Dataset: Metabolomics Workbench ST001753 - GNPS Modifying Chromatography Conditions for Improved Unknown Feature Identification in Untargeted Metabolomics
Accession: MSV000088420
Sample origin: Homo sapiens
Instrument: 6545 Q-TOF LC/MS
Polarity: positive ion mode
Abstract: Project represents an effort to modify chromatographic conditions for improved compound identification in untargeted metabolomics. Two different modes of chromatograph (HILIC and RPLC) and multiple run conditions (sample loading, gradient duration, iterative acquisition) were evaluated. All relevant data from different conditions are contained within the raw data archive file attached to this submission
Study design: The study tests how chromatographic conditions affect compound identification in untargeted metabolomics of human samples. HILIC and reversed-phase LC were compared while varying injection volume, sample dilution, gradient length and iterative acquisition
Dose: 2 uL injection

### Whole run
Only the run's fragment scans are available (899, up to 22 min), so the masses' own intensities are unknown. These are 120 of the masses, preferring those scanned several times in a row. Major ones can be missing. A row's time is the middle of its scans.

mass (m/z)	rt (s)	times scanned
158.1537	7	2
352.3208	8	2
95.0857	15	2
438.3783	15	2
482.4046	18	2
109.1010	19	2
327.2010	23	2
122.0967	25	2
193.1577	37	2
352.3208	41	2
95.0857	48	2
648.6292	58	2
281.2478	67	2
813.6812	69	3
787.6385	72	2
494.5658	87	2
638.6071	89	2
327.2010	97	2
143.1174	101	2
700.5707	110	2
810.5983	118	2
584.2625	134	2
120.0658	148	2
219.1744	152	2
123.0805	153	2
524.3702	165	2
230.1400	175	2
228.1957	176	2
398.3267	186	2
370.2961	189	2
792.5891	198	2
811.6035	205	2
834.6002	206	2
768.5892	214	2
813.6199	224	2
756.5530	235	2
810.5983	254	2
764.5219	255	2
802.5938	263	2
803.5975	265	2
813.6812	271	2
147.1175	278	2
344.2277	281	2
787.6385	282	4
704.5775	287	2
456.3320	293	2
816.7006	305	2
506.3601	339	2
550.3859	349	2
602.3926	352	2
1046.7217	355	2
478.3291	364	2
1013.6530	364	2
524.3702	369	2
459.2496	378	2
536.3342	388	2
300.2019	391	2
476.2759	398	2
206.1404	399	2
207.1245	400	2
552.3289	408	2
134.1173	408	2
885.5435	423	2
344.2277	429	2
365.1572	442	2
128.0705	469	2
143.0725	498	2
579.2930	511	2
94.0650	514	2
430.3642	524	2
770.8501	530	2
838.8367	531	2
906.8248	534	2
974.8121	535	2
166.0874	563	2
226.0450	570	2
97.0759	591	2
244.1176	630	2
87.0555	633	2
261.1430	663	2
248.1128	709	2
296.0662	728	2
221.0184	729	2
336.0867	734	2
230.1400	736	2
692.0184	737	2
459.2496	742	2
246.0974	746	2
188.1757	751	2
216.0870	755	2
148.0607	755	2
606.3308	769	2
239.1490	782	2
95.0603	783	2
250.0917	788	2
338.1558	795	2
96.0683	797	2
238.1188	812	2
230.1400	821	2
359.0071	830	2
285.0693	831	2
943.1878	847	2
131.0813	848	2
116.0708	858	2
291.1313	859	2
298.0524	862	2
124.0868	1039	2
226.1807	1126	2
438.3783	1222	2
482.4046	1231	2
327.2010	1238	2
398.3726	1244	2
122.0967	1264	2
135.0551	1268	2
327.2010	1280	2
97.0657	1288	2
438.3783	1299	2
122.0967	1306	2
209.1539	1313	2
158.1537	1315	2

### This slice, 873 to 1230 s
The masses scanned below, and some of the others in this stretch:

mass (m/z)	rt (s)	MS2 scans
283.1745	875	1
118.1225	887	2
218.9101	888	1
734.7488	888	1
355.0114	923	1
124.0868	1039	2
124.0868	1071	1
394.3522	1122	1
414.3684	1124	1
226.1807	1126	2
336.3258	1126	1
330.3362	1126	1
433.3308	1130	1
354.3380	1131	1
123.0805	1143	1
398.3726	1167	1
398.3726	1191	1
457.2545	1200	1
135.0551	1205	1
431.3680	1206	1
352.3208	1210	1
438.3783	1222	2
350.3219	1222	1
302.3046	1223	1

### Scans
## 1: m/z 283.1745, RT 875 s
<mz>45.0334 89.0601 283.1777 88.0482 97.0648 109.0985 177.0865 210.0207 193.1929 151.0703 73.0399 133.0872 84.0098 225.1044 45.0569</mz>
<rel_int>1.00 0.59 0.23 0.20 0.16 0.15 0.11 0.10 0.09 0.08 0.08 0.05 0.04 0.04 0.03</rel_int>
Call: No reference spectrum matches. Tentative formulas, best first: C12H27O7+ 0.44. Small ions: 97.0648 C6H9O+, 89.0601 C4H9O2+, 73.0399 C2H5N2O+, 45.0334 C2H5O+.

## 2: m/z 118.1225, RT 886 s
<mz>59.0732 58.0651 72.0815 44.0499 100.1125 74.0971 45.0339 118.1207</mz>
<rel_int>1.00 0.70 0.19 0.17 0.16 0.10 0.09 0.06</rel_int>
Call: Likely N,N-Diethylethanolamine, CCN(CC)CCO (C6H15NO, [M+H]+). Likely class: Organonitrogen compounds.
Possible structures for C6H15NO [M+H]+ (probability): N,N-Diethylethanolamine, CCN(CC)CCO: 80%; other: 20%
Annotated peaks: 44.0499 C2H6N+; 45.0339 C2H5O+; 58.0651 C3H8N+; 72.0815 C4H10N+; 74.0971 C4H12N+; 100.1125 C6H14N+

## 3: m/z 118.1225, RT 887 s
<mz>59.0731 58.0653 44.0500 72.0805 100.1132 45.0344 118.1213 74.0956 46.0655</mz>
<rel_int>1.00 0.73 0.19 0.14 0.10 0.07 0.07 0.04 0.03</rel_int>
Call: Composition C6H16NO+; not identified further. Likely class: Organonitrogen compounds.
Annotated peaks: 44.0500 C2H6N+; 45.0344 C2H5O+; 58.0653 C3H8N+; 72.0805 C4H10N+; 118.1213 C6H16NO+ precursor

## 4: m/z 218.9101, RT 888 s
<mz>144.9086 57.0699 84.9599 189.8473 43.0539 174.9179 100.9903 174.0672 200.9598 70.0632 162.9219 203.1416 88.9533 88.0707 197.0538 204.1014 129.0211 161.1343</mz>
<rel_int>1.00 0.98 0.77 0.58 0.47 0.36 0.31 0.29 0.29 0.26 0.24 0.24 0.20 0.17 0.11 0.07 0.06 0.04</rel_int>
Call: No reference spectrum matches. Formula: undetermined.

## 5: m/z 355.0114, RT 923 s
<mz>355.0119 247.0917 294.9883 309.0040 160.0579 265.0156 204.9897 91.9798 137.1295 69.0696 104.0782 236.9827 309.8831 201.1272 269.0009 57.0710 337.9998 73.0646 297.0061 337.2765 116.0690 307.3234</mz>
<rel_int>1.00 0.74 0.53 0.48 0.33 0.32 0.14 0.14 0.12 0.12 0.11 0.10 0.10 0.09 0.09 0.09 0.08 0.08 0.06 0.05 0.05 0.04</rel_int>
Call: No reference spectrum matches. Formula: undetermined. Small ions: 73.0646 C4H9O+, 69.0696 C5H9+.

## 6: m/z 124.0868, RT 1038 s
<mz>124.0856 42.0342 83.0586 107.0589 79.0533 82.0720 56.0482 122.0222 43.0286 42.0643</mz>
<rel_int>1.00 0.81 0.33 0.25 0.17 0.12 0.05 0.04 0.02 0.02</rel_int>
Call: Composition C6H10N3+; not identified further. A better scan would help confirm this.

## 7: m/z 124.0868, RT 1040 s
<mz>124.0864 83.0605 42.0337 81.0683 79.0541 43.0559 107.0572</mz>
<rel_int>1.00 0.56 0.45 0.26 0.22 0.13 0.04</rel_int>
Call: Composition C6H10N3+; not identified further.
Annotated peaks: 42.0337 C2H4N+; 83.0605 C4H7N2+; 124.0864 C6H10N3+ precursor

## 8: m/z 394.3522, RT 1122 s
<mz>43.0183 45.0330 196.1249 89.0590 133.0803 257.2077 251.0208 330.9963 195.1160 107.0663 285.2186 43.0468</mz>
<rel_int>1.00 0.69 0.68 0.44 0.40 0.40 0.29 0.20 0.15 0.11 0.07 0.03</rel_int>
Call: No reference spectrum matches. Formula: undetermined. Small ions: 45.0330 C2H5O+, 43.0183 C2H3O+.

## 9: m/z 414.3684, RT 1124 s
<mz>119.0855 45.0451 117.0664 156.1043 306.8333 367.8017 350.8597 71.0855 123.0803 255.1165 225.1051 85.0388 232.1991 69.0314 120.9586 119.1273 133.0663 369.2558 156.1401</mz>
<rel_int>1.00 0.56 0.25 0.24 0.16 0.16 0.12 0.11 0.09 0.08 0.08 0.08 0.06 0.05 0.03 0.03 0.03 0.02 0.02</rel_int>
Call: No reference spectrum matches. Tentative formulas, best first: C23H48N3O3+ 0.33. Small ions: 123.0803 C8H11O+, 119.0855 C9H11+, 117.0664 C4H9N2O2+, 71.0855 C5H11+.

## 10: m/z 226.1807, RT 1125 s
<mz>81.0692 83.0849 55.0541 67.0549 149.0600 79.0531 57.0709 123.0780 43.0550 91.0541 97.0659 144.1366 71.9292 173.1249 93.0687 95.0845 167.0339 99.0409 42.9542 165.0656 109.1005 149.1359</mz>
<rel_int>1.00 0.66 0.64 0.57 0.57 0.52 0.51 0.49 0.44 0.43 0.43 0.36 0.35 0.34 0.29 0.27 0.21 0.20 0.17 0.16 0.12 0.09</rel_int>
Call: Best ion formula, uncertain: C13H24NO2+.

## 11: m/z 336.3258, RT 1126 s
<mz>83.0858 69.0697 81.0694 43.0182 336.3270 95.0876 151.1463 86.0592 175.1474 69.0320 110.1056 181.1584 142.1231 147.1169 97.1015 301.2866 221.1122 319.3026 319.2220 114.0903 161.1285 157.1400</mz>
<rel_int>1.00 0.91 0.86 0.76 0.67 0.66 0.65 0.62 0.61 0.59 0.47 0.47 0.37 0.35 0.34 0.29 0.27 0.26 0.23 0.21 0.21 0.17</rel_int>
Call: Tentatively the lipid FA 22:2 amide (C22H41NO, [M+H]+).
Annotated peaks: 43.0182 C2H3O+; 69.0697 C5H9+; 81.0694 C6H9+; 83.0858 C6H11+; 86.0592 C4H8NO+; 97.1015 C7H13+; 142.1231 C8H16NO+; 147.1169 C11H15+; 175.1474 C13H19+; 181.1584 C12H21O+; 336.3270 C22H42NO+ precursor

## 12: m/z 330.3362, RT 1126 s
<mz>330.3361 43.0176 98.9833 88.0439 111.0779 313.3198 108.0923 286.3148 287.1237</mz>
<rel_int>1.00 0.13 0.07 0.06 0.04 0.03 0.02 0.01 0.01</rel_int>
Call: Best ion formula, uncertain: C20H44NO2+.

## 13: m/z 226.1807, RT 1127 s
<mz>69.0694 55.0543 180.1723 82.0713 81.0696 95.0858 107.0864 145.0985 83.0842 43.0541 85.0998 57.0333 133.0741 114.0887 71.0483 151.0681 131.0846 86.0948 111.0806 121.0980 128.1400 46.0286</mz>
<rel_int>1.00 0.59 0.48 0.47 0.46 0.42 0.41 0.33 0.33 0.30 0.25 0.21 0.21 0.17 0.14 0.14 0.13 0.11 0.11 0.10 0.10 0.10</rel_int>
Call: Best ion formula, uncertain: C13H24NO2+.
Annotated peaks: 43.0541 C3H7+; 46.0286 CH4NO+; 55.0543 C4H7+; 57.0333 C3H5O+; 69.0694 C5H9+; 71.0483 C4H7O+; 81.0696 C6H9+; 95.0858 C7H11+; 107.0864 C8H11+; 111.0806 C7H11O+; 131.0846 C10H11+

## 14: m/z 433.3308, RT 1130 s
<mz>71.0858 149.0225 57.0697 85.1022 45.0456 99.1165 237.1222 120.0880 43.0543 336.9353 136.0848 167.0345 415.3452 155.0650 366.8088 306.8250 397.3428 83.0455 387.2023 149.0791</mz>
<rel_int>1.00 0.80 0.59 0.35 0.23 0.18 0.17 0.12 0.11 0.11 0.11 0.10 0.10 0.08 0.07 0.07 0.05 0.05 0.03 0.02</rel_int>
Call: Best ion formula, uncertain: C27H45O4+. The call may need more than this one scan.
Annotated peaks: 43.0543 C3H7+; 57.0697 C4H9+; 71.0858 C5H11+; 99.1165 C7H15+; 149.0225 C8H5O3+; 167.0345 C8H7O4+

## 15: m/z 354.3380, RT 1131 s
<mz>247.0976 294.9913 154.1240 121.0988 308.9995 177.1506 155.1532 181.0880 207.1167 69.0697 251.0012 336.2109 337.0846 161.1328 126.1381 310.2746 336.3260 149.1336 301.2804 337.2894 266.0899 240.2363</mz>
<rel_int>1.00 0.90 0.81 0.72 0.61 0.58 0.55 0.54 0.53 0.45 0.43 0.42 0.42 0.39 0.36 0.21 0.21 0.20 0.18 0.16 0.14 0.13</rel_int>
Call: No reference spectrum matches. Formula: undetermined. Small ions: 69.0697 C5H9+.

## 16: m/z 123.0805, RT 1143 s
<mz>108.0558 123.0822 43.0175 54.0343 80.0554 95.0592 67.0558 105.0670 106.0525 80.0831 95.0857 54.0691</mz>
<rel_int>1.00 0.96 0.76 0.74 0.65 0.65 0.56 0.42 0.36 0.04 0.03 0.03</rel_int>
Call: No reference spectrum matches. Formula: undetermined. Small ions: 108.0558 C5H6N3+, 54.0343 C3H4N+, 43.0175 C2H3O+.

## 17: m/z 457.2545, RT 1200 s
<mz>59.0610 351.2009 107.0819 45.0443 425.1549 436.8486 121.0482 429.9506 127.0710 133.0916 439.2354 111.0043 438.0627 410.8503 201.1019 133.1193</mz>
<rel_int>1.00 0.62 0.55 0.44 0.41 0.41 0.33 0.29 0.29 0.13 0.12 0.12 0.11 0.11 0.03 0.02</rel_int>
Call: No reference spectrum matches. Formula: undetermined. Small ions: 107.0819 C3H11N2O2+, 59.0610 C2H7N2+.

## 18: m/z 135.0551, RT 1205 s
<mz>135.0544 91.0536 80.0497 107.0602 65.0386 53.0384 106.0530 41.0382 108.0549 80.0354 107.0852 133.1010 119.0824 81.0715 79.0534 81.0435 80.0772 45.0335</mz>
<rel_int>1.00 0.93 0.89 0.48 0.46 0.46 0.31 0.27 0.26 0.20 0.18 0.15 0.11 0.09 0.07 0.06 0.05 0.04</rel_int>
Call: Composition C7H7N2O+; not identified further.
Annotated peaks: 41.0382 C3H5+; 53.0384 C4H5+; 65.0386 C5H5+; 79.0534 C6H7+; 80.0497 C5H6N+; 106.0530 C6H6N2+•; 107.0602 C6H7N2+; 135.0544 C7H7N2O+ precursor

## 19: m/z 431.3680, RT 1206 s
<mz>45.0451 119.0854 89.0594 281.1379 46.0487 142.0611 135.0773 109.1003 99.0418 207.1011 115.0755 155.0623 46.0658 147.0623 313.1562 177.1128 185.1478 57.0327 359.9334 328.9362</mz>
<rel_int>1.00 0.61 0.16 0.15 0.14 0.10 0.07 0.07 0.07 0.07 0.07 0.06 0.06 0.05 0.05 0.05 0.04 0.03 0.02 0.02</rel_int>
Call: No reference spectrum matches. Formula: undetermined. Small ions: 142.0611 C5H8N3O2+, 119.0854 C9H11+, 115.0755 C6H11O2+, 89.0594 C4H9O2+.

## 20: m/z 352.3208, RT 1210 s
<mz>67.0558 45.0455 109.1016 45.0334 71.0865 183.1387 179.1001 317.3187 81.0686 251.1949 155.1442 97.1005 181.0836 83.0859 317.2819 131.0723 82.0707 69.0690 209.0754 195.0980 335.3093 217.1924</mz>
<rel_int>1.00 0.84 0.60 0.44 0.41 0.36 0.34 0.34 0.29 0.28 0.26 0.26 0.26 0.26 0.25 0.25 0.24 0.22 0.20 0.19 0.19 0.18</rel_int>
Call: Best ion formula, uncertain: C22H42NO2+. Much of the strong signal is not assigned to this ion.

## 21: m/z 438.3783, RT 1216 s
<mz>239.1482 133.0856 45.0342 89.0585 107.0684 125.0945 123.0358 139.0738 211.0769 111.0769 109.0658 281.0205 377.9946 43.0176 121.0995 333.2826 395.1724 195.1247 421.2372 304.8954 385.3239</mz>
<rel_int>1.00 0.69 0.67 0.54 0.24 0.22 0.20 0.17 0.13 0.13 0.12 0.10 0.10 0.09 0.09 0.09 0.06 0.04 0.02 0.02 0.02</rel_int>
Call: Best ion formula, uncertain: C23H52NO6+.
Possible structures for C23H48O6 [M+NH4]+ (probability): 2-[2-[2-[2-(2-tridecoxyethoxy)ethoxy]ethoxy]ethoxy]ethanol, CCCCCCCCCCCCCOCCOCCOCCOCCOCCO: 16%; other: 84%
Annotated peaks: 43.0176 C2H3O+; 45.0342 C2H5O+; 239.1482 C10H23O6+

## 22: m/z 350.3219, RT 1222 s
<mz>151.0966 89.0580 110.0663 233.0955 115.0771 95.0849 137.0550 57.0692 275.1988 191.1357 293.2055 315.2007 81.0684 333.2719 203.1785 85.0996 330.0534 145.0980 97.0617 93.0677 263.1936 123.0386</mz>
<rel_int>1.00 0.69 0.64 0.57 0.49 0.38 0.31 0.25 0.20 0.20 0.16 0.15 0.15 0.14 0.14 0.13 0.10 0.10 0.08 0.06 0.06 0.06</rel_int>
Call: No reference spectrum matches. Formula: undetermined. Small ions: 95.0849 C7H11+.

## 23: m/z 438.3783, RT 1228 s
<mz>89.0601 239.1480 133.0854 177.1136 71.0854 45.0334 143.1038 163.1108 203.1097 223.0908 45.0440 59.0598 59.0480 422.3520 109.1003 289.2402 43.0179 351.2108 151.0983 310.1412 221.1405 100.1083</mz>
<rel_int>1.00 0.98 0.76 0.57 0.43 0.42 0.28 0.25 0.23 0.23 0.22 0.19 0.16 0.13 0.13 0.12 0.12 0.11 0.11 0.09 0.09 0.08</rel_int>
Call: Likely formula C23H48O6 ([M+NH4]+, ion C23H52NO6+).
Possible structures for C23H48O6 [M+NH4]+ (probability): 2-[2-[2-[2-(2-tridecoxyethoxy)ethoxy]ethoxy]ethoxy]ethanol, CCCCCCCCCCCCCOCCOCCOCCOCCOCCO: 38%; CCCCCCCCCC(CCC)OCCOCCOCCOCCOCCO: 3%; other: 59%
Annotated peaks: 43.0179 C2H3O+; 45.0334 C2H5O+; 71.0854 C5H11+; 109.1003 C8H13+; 151.0983 C9H13NO+•; 163.1108 C11H15O+; 239.1480 C10H23O6+

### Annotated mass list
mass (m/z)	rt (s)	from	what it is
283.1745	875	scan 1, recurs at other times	unknown (perhaps background, or a peak's tail)
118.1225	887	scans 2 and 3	likely N,N-Diethylethanolamine, C6H15NO [M+H]+, usually a lab contaminant
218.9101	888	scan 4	unknown
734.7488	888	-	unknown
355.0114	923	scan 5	unknown
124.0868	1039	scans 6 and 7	probably C6H10N3+
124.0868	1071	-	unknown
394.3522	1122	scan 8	unknown
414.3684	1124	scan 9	unknown
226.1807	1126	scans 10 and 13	tentatively C13H24NO2+
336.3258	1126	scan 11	tentatively FA 22:2 amide, C22H41NO [M+H]+, usually a lab contaminant
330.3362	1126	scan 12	tentatively C20H44NO2+
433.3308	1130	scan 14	tentatively C27H45O4+
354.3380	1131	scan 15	unknown
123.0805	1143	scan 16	unknown
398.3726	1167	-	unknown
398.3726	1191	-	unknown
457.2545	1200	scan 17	unknown
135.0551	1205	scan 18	C7H7N2O+
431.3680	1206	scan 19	unknown
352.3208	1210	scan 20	tentatively C22H42NO2+ (the spectrum may be mixed)
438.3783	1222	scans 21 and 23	probably C23H48O6 [M+NH4]+
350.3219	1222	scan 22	unknown
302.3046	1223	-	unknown